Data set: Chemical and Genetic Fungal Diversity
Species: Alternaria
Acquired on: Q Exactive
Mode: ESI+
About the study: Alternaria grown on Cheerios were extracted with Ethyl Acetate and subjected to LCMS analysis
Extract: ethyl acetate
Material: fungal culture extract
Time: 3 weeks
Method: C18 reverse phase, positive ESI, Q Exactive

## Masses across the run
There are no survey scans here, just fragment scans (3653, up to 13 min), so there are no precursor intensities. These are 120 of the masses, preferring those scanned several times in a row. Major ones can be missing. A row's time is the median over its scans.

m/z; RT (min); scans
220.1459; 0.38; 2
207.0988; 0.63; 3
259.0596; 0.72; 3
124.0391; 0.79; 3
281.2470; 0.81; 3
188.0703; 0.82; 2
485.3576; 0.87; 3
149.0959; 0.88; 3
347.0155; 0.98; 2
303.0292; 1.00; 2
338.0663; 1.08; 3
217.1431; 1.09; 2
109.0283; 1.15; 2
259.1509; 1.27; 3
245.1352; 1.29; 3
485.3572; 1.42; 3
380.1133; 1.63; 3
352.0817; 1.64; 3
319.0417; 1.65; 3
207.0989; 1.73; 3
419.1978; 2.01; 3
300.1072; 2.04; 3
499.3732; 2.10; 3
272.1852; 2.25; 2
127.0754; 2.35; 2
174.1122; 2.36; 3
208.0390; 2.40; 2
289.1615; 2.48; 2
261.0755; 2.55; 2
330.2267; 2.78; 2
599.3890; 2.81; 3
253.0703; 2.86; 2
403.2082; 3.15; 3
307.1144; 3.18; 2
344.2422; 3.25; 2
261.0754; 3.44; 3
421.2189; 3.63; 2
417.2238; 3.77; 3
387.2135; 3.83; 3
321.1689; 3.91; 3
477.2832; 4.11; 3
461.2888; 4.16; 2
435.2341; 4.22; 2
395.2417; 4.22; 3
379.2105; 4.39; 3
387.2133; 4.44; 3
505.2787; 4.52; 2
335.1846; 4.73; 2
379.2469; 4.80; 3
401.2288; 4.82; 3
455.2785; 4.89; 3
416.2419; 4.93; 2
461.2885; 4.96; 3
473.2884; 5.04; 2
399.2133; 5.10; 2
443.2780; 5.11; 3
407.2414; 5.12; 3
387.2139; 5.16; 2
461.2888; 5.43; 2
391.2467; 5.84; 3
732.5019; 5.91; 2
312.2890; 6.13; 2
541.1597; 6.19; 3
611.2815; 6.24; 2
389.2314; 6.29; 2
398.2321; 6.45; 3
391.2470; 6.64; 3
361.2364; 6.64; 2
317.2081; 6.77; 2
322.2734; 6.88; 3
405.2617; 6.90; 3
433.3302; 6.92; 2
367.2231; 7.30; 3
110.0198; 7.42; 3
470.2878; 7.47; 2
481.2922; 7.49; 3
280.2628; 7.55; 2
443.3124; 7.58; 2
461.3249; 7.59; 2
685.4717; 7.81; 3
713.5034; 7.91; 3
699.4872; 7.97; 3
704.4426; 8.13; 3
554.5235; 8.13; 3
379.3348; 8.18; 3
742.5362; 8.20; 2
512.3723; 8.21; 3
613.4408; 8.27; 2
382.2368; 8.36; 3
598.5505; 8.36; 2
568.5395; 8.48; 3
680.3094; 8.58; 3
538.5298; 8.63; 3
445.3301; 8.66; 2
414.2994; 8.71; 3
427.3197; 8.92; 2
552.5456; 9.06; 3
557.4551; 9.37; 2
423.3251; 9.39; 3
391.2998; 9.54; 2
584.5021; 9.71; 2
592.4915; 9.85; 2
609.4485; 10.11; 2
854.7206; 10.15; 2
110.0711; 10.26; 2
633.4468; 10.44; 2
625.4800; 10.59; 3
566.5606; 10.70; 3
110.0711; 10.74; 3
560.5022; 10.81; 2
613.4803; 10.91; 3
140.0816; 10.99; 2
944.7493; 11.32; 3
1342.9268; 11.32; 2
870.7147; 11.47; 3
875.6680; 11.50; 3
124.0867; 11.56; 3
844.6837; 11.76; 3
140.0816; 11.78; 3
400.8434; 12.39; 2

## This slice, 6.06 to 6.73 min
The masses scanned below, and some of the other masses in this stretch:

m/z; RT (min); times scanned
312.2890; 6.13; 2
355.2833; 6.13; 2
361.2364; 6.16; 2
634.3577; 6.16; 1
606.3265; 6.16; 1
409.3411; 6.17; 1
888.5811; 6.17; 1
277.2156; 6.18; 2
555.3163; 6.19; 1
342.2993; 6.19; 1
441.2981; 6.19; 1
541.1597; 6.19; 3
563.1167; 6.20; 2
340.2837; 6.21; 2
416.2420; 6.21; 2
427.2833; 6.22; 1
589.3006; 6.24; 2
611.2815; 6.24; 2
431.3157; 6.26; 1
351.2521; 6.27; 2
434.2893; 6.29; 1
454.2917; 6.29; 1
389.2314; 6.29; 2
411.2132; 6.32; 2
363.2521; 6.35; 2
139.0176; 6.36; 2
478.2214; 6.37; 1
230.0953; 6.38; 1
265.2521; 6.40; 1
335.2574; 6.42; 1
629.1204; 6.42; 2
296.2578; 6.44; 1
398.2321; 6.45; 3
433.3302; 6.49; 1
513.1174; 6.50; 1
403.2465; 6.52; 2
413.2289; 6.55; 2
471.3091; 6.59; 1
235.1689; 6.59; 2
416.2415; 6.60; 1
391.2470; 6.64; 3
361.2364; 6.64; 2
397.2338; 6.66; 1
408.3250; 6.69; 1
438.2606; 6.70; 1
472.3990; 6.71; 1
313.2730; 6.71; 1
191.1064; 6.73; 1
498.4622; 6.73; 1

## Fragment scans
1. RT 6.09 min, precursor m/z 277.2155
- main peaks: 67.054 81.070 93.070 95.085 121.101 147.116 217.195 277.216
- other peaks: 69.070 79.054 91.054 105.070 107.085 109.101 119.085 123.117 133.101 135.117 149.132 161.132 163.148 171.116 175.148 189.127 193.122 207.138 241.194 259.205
The ion is C18H29O2+. Class: Fatty Acyls.
Peaks: 67.054 C5H7+; 69.070 C5H9+; 79.054 C6H7+ (loss of C12H22O2); 81.070 C6H9+ (loss of C12H20O2); 91.054 C7H7+ (loss of C11H22O2); 93.070 C7H9+ (loss of C11H20O2); 95.085 C7H11+ (loss of C11H18O2); 105.070 C8H9+ (loss of C10H20O2); 107.085 C8H11+ (loss of C10H18O2); 109.101 C8H13+ (loss of C10H16O2); 119.085 C9H11+ (loss of C9H18O2); 123.117 C9H15+ (loss of C9H14O2); 133.101 C10H13+ (loss of C8H16O2); 135.117 C10H15+ (loss of C8H14O2); 147.116 C11H15+ (loss of C7H14O2); 149.132 C11H17+ (loss of C7H12O2); 161.132 C12H17+ (loss of C6H12O2); 163.148 C12H19+ (loss of C6H10O2); 175.148 C13H19+ (loss of C5H10O2); 189.127 C13H17O+ (loss of C5H12O); 193.122 C12H17O2+ (loss of C6H12); 207.138 C13H19O2+ (loss of C5H10); 217.195 C16H25+ (loss of C2H4O2); 241.194 C18H25+ (loss of 2 H2O); 259.205 C18H27O+ (loss of H2O); 277.216 C18H29O2+ (precursor)

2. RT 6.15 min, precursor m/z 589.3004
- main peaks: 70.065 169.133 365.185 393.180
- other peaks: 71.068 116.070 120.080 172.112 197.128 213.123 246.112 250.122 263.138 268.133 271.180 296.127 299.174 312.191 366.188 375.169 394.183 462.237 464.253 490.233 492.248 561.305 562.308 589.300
Likely formula C33H40N4O6 ([M+H]+, ion C33H41N4O6+). Class: Peptidomimetics.
Ranked candidates for C33H40N4O6 [M+H]+: CC(C)C1NC(=O)C2CCCN2C(=O)C(Cc2ccccc2)NC(=O)C(Cc2ccccc2)OC(=O)C2CCCN2C1=O (in silico): 0.21; other: 0.79
Peaks: 70.065 C4H8N+; 116.070 C5H10NO2+; 120.080 C8H10N+; 169.133 C9H17N2O+; 172.112 C12H14N+; 197.128 C10H17N2O2+; 213.123 C10H17N2O3+; 246.112 C14H16NO3+; 263.138 C14H19N2O3+; 268.133 C17H18NO2+; 365.185 C22H25N2O3+; 375.169 C23H23N2O3+; 393.180 C23H25N2O4+ (loss of C10H16N2O2); 462.237 C27H32N3O4+ (loss of C6H9NO2); 492.248 C28H34N3O5+ (loss of C5H7NO); 561.305 C32H41N4O5+ (loss of CO); 589.300 C33H41N4O6+ (precursor)

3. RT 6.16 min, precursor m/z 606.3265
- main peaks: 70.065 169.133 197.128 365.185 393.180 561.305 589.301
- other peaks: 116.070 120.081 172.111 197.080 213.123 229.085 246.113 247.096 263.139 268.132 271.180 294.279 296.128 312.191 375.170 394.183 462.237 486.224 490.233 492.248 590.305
Elutes with scan 2, and together they fit one molecule, C33H40N4O6, as [M+H]+ there and [M+NH4]+ here. So this ion is probably C33H44N5O6+.
Ranked candidates for C33H40N4O6 [M+NH4]+: CC(C)C1NC(=O)C2CCCN2C(=O)C(Cc2ccccc2)NC(=O)C(Cc2ccccc2)OC(=O)C2CCCN2C1=O (in silico): 0.22; other: 0.78
Peaks: 70.065 C4H8N+; 116.070 C5H10NO2+; 120.081 C8H10N+; 169.133 C9H17N2O+; 172.111 C12H14N+; 197.080 C10H13O4+; 197.128 C10H17N2O2+; 213.123 C10H17N2O3+; 229.085 C14H13O3+; 246.113 C14H16NO3+; 247.096 C14H15O4+; 263.139 C14H19N2O3+; 268.132 C17H18NO2+; 271.180 C17H23N2O+; 294.279 C19H36NO+; 296.128 C18H18NO3+; 312.191 C15H26N3O4+; 365.185 C22H25N2O3+; 375.170 C23H23N2O3+; 393.180 C23H25N2O4+; 462.237 C27H32N3O4+ (loss of C6H12N2O2); 490.233 C28H32N3O5+ (loss of C5H12N2O); 492.248 C28H34N3O5+ (loss of C5H10N2O); 561.305 C32H41N4O5+ (loss of CH3NO); 589.301 C33H41N4O6+ (loss of NH3)

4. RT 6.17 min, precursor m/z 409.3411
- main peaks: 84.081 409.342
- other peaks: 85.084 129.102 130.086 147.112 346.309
Likely formula C24H44N2O3 ([M+H]+, ion C24H45N2O3+). Class: Carboxylic acids and derivatives.
Peaks: 84.081 C5H10N+; 130.086 C6H12NO2+; 147.112 C6H15N2O2+; 346.309 C23H40NO+ (loss of CH5NO2); 409.342 C24H45N2O3+ (precursor)

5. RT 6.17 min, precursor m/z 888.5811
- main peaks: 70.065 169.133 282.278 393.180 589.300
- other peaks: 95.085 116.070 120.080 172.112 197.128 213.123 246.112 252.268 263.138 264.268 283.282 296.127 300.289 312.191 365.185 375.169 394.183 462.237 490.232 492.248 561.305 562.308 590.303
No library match. No confident formula. Low-mass fragments fit 169.133 C9H17N2O+, 120.080 C8H10N+, 116.070 C5H10NO2+, 70.065 C4H8N+.

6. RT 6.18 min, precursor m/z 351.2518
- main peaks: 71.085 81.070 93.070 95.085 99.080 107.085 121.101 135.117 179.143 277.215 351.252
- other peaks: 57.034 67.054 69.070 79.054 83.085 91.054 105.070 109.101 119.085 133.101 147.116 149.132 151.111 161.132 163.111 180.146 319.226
The ion is C21H35O4+.
Peaks: 57.034 C3H5O+; 67.054 C5H7+; 69.070 C5H9+; 71.085 C5H11+; 79.054 C6H7+; 81.070 C6H9+; 83.085 C6H11+; 91.054 C7H7+; 93.070 C7H9+; 95.085 C7H11+; 99.080 C6H11O+; 105.070 C8H9+; 107.085 C8H11+; 109.101 C8H13+; 119.085 C9H11+; 133.101 C10H13+; 135.117 C10H15+; 147.116 C11H15+; 149.132 C11H17+; 151.111 C10H15O+; 161.132 C12H17+ (loss of C9H18O4); 163.111 C11H15O+ (loss of C10H20O3); 179.143 C12H19O+ (loss of C9H16O3); 277.215 C18H29O2+ (loss of C3H6O2); 319.226 C20H31O3+ (loss of CH4O); 351.252 C21H35O4+ (precursor)

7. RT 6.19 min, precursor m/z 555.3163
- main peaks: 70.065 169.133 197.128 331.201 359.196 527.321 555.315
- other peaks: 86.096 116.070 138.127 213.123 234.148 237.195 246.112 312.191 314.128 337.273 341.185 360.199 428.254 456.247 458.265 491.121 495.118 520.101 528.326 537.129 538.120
Likely formula C30H42N4O6 ([M+H]+, ion C30H43N4O6+). Class: Peptidomimetics.
Peaks: 70.065 C4H8N+; 86.096 C5H12N+; 116.070 C5H10NO2+; 138.127 C9H16N+; 169.133 C9H17N2O+; 197.128 C10H17N2O2+; 213.123 C10H17N2O3+; 234.148 C14H20NO2+; 237.195 C14H25N2O+; 246.112 C14H16NO3+; 312.191 C15H26N3O4+; 331.201 C19H27N2O3+; 337.273 C21H37O3+; 341.185 C20H25N2O3+; 359.196 C20H27N2O4+ (loss of C10H16N2O2); 428.254 C24H34N3O4+ (loss of C6H9NO2); 458.265 C25H36N3O5+ (loss of C5H7NO); 527.321 C29H43N4O5+ (loss of CO); 555.315 C30H43N4O6+ (precursor)

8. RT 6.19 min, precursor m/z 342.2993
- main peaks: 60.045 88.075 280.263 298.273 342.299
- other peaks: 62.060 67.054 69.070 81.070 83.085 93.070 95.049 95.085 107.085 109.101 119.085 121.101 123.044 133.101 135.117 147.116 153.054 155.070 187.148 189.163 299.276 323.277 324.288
Tentative composition C20H40NO3+.
Peaks: 60.045 C2H6NO+; 62.060 C2H8NO+; 67.054 C5H7+; 69.070 C5H9+; 81.070 C6H9+; 83.085 C6H11+; 88.075 C4H10NO+; 93.070 C7H9+; 95.049 C6H7O+; 95.085 C7H11+; 107.085 C8H11+; 109.101 C8H13+; 119.085 C9H11+; 123.044 C7H7O2+; 133.101 C10H13+; 135.117 C10H15+; 147.116 C11H15+; 155.070 C8H11O3+; 187.148 C14H19+; 280.263 C18H34NO+ (loss of C2H6O2); 298.273 C18H36NO2+ (loss of C2H4O); 324.288 C20H38NO2+ (loss of H2O); 342.299 C20H40NO3+ (precursor)

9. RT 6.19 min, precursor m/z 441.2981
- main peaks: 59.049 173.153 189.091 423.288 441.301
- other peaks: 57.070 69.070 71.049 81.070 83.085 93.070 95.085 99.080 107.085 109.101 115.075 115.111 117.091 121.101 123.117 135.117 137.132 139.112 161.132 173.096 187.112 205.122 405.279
The ion is C28H41O4+.
Peaks: 57.070 C4H9+; 59.049 C3H7O+; 69.070 C5H9+; 71.049 C4H7O+; 81.070 C6H9+; 83.085 C6H11+; 93.070 C7H9+; 95.085 C7H11+; 99.080 C6H11O+; 107.085 C8H11+; 109.101 C8H13+; 115.075 C6H11O2+; 115.111 C7H15O+; 117.091 C6H13O2+; 123.117 C9H15+; 135.117 C10H15+; 137.132 C10H17+; 139.112 C9H15O+; 161.132 C12H17+; 173.096 C12H13O+; 173.153 C10H21O2+; 187.112 C13H15O+; 189.091 C12H13O2+; 205.122 C13H17O2+; 405.279 C28H37O2+ (loss of 2 H2O); 423.288 C28H39O3+ (loss of H2O); 441.301 C28H41O4+ (precursor)

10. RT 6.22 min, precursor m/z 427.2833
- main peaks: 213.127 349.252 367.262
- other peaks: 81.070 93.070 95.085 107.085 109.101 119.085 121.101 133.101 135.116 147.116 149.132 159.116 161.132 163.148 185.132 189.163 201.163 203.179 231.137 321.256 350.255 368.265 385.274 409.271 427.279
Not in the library, but it fragments like 1-Naphthalenepentanoic acid, decahydro-5-(methoxycarbonyl)-beta,5,8a-trimethyl-2-methylene- (C=C1CCC2C(C)(C(=O)OC)CCCC2(C)C1CCC(C)CC(=O)O) offset by +76.0313 = +C6H4. Formula C27H38O4, [M+H]+. The scaffold is a hypothesis.
Peaks: 81.070 C6H9+; 93.070 C7H9+; 95.085 C7H11+; 107.085 C8H11+; 109.101 C8H13+; 119.085 C9H11+; 133.101 C10H13+; 135.116 C10H15+; 147.116 C11H15+; 149.132 C11H17+; 159.116 C12H15+; 161.132 C12H17+; 163.148 C12H19+; 185.132 C14H17+; 321.256 C24H33+ (loss of C3H6O4); 349.252 C25H33O+ (loss of C2H6O3); 367.262 C25H35O2+ (loss of C2H4O2); 427.279 C27H39O4+ (precursor)

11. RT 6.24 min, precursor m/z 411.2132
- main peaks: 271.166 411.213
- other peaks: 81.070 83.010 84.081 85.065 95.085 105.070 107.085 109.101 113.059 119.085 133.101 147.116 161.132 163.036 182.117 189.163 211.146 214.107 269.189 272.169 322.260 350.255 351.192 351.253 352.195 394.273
Likely formula C23H32O5 ([M+Na]+, ion C23H32NaO5+).
Ranked candidates for C23H32O5 [M+Na]+: Tricycloalternarene b, CC(=O)OCC(C)=CCCC(C)C1=CCC2(C)OC3=C(CC12)C(=O)C(O)CC3: 0.11; other: 0.89
Peaks: 81.070 C6H9+; 83.010 C2H4NaO2+; 85.065 C5H9O+; 95.085 C7H11+; 109.101 C8H13+; 119.085 C9H11+; 133.101 C10H13+; 147.116 C11H15+; 163.036 C7H8NaO3+; 189.163 C14H21+; 269.189 C19H25O+ (loss of C4H7NaO4); 271.166 C16H24NaO2+ (loss of C7H8O3); 351.192 C21H28NaO3+ (loss of C2H4O2); 411.213 C23H32NaO5+ (precursor)

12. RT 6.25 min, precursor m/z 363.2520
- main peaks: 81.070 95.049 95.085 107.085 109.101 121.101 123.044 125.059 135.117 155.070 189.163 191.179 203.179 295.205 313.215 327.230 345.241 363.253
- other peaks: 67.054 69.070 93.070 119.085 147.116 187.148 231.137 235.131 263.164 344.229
The ion is C22H35O4+. Class: Prenol lipids.
Peaks: 67.054 C5H7+; 69.070 C5H9+; 81.070 C6H9+; 93.070 C7H9+; 95.049 C6H7O+; 95.085 C7H11+; 107.085 C8H11+; 109.101 C8H13+; 119.085 C9H11+; 123.044 C7H7O2+; 125.059 C7H9O2+; 135.117 C10H15+; 147.116 C11H15+; 155.070 C8H11O3+; 187.148 C14H19+ (loss of C8H16O4); 189.163 C14H21+ (loss of C8H14O4); 191.179 C14H23+ (loss of C8H12O4); 203.179 C15H23+ (loss of C7H12O4); 231.137 C15H19O2+ (loss of C7H16O2); 263.164 C16H23O3+ (loss of C6H12O); 295.205 C21H27O+; 313.215 C21H29O2+; 327.230 C22H31O2+ (loss of 2 H2O); 345.241 C22H33O3+ (loss of H2O); 363.253 C22H35O4+ (precursor)

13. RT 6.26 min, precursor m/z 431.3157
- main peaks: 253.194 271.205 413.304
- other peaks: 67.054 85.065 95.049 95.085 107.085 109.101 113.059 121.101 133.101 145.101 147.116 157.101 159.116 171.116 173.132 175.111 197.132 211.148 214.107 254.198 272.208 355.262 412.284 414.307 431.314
Likely formula C27H42O4 ([M+H]+, ion C27H43O4+). Class: Steroids and steroid derivatives.
Peaks: 85.065 C5H9O+; 107.085 C8H11+; 109.101 C8H13+; 113.059 C6H9O2+; 133.101 C10H13+; 145.101 C11H13+; 147.116 C11H15+; 157.101 C12H13+; 159.116 C12H15+; 171.116 C13H15+; 175.111 C12H15O+; 253.194 C19H25+ (loss of C8H18O4); 271.205 C19H27O+ (loss of C8H16O3); 355.262 C24H35O2+ (loss of C3H8O2); 413.304 C27H41O3+ (loss of H2O); 431.314 C27H43O4+ (precursor)

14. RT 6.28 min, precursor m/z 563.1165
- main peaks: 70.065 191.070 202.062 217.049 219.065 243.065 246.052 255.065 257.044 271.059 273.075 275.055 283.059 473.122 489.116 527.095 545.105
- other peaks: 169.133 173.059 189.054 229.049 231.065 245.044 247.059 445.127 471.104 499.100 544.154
Best formula C29H22O12 as [M+H]+; not identified further.
Peaks: 173.059 C11H9O2+; 189.054 C11H9O3+; 191.070 C11H11O3+; 202.062 C12H10O3+•; 217.049 C12H9O4+; 219.065 C12H11O4+; 229.049 C13H9O4+; 231.065 C13H11O4+; 243.065 C14H11O4+; 245.044 C13H9O5+; 246.052 C13H10O5+•; 247.059 C13H11O5+; 255.065 C15H11O4+; 257.044 C14H9O5+; 271.059 C15H11O5+; 273.075 C15H13O5+; 275.055 C14H11O6+; 283.059 C16H11O5+; 445.127 C26H21O7+ (loss of C3H2O5); 473.122 C27H21O8+ (loss of C2H2O4); 489.116 C27H21O9+ (loss of C2H2O3); 499.100 C28H19O9+ (loss of CH2O2 + H2O); 527.095 C29H19O10+ (loss of 2 H2O); 545.105 C29H21O11+ (loss of H2O)

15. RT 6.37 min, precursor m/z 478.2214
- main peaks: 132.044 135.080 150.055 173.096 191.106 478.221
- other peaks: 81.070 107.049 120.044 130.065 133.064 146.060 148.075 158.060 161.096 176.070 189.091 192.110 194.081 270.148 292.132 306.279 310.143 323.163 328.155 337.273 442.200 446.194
Likely formula C28H31NO6 ([M+H]+, ion C28H32NO6+). Class: Benzene and substituted derivatives.
Ranked candidates for C28H31NO6 [M+H]+: CC(C)(c1ccc(OCC(O)CNc2ccccc2C(=O)O)cc1)c1ccc(OCC2CO2)cc1 (in silico): 0.22; other: 0.78
Peaks: 120.044 C7H6NO+; 132.044 C8H6NO+; 135.080 C9H11O+; 148.075 C9H10NO+; 150.055 C8H8NO2+; 158.060 C10H8NO+; 161.096 C11H13O+; 173.096 C12H13O+; 176.070 C10H10NO2+; 189.091 C12H13O2+; 191.106 C12H15O2+; 194.081 C10H12NO3+; 310.143 C19H20NO3+ (loss of C9H12O3); 323.163 C21H23O3+ (loss of C7H9NO3); 446.194 C27H28NO5+ (loss of CH4O); 478.221 C28H32NO6+ (precursor)

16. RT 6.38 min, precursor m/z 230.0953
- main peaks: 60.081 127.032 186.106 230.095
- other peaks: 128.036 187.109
Putatively Ergothioneine (C9H15N3O2S, [M+H]+): C[N+](C)(C)C(Cc1c[nH]c(=S)[nH]1)C(=O)[O-]. Belongs to Organic acids and derivatives / Carboxylic acids and derivatives.
Peaks: 60.081 C3H10N+ protonated trimethylamine; 127.032 C5H7N2S+ (loss of C4H9NO2); 186.106 C8H16N3S+ (loss of CO2); 230.095 C9H16N3O2S+ (precursor)

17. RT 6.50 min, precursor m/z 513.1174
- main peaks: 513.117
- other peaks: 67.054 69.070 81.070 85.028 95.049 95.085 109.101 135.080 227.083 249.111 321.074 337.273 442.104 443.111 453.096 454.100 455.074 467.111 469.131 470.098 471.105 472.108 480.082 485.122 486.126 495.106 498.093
Level 4: C29H21O9+.
Peaks: 67.054 C5H7+; 69.070 C5H9+; 81.070 C6H9+; 85.028 C4H5O2+; 95.049 C6H7O+; 135.080 C9H11O+; 321.074 C19H13O5+ (loss of C10H8O4); 442.104 C26H18O7+•; 443.111 C26H19O7+ (loss of C3H2O2); 453.096 C27H17O7+ (loss of C2H4O2); 455.074 C26H15O8+ (loss of C3H6O); 467.111 C28H19O7+ (loss of CH2O2); 470.098 C27H18O8+•; 471.105 C27H19O8+ (loss of C2H2O); 480.082 C28H16O8+•; 485.122 C28H21O8+ (loss of CO); 495.106 C29H19O8+ (loss of H2O); 498.093 C28H18O9+•; 513.117 C29H21O9+ (precursor)

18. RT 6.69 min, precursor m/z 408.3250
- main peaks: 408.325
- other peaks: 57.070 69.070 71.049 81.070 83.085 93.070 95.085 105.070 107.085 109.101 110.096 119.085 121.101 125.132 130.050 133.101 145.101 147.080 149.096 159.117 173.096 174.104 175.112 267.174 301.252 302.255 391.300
Tentative composition C28H42NO+.
Peaks: 57.070 C4H9+; 69.070 C5H9+; 71.049 C4H7O+; 81.070 C6H9+; 83.085 C6H11+; 93.070 C7H9+; 95.085 C7H11+; 105.070 C8H9+; 107.085 C8H11+; 109.101 C8H13+; 110.096 C7H12N+; 119.085 C9H11+; 125.132 C9H17+; 133.101 C10H13+; 145.101 C11H13+; 147.080 C10H11O+; 149.096 C10H13O+; 159.117 C12H15+; 173.096 C12H13O+; 174.104 C12H14O+•; 175.112 C12H15O+; 267.174 C19H23O+ (loss of C9H19N); 301.252 C21H33O+ (loss of C7H9N); 408.325 C28H42NO+ (precursor)

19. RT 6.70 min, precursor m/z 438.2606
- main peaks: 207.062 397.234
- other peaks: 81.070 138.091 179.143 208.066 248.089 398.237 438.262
Likely formula C25H37NO4 ([M+Na]+, ion C25H37NNaO4+). This ion alone may not settle the call.
Peaks: 207.062 C9H12NaO4+; 397.234 C23H34NaO4+ (loss of C2H3N); 438.262 C25H37NNaO4+ (precursor)

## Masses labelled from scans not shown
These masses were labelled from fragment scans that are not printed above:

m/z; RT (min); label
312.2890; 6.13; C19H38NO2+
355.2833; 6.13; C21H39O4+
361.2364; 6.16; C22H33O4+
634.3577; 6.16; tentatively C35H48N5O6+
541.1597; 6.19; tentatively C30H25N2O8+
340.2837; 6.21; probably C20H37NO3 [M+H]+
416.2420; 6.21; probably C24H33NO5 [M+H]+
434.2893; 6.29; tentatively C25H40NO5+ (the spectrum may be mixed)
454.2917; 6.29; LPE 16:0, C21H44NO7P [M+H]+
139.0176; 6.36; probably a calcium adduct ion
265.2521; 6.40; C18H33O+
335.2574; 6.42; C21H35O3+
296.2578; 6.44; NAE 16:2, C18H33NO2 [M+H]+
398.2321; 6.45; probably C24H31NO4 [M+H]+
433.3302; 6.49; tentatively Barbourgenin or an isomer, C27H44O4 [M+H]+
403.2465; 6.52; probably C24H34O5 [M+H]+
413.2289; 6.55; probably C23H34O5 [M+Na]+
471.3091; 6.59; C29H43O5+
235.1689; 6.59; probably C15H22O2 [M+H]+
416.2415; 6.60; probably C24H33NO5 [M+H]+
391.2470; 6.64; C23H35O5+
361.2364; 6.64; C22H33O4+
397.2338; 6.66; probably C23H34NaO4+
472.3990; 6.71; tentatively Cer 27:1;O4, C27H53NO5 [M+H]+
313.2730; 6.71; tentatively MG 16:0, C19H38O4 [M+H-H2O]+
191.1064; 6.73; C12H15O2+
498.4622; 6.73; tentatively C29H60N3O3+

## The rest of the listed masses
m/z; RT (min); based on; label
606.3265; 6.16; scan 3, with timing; probably [M+NH4]+ of the molecule that gives 589.3006 (C33H40N4O6)
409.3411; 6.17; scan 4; probably C24H44N2O3 [M+H]+
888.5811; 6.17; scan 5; no label
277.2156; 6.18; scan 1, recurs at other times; C18H29O2+ (perhaps background, or a peak's tail)
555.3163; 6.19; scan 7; probably C30H42N4O6 [M+H]+
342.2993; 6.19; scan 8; tentatively C20H40NO3+
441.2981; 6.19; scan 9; C28H41O4+
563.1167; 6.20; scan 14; probably C29H22O12 [M+H]+
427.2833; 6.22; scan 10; probably C27H38O4 [M+H]+
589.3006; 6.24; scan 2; probably C33H40N4O6 [M+H]+
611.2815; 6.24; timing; probably [M+Na]+ of the molecule that gives 589.3006 (C33H40N4O6)
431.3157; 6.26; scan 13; probably C27H42O4 [M+H]+
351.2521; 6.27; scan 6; C21H35O4+
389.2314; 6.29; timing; probably [M+H]+ of the molecule that gives 411.2132 (C23H32O5)
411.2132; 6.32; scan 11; probably C23H32O5 [M+Na]+
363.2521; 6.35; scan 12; C22H35O4+
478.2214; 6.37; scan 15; probably C28H31NO6 [M+H]+
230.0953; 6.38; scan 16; putatively Ergothioneine, C9H15N3O2S [M+H]+
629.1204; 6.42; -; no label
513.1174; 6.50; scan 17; C29H21O9+
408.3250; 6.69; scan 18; tentatively C28H42NO+
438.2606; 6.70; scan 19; probably C25H37NO4 [M+Na]+

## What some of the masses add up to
- At 6.24 min, 3 masses probably come from one molecule, C33H40N4O6: 589.3006 [M+H]+, 611.2815 [M+Na]+ and 606.3265 [M+NH4]+.
- At 6.32 min, 2 masses probably come from one molecule, C23H32O5: 411.2132 [M+Na]+ and 389.2314 [M+H]+.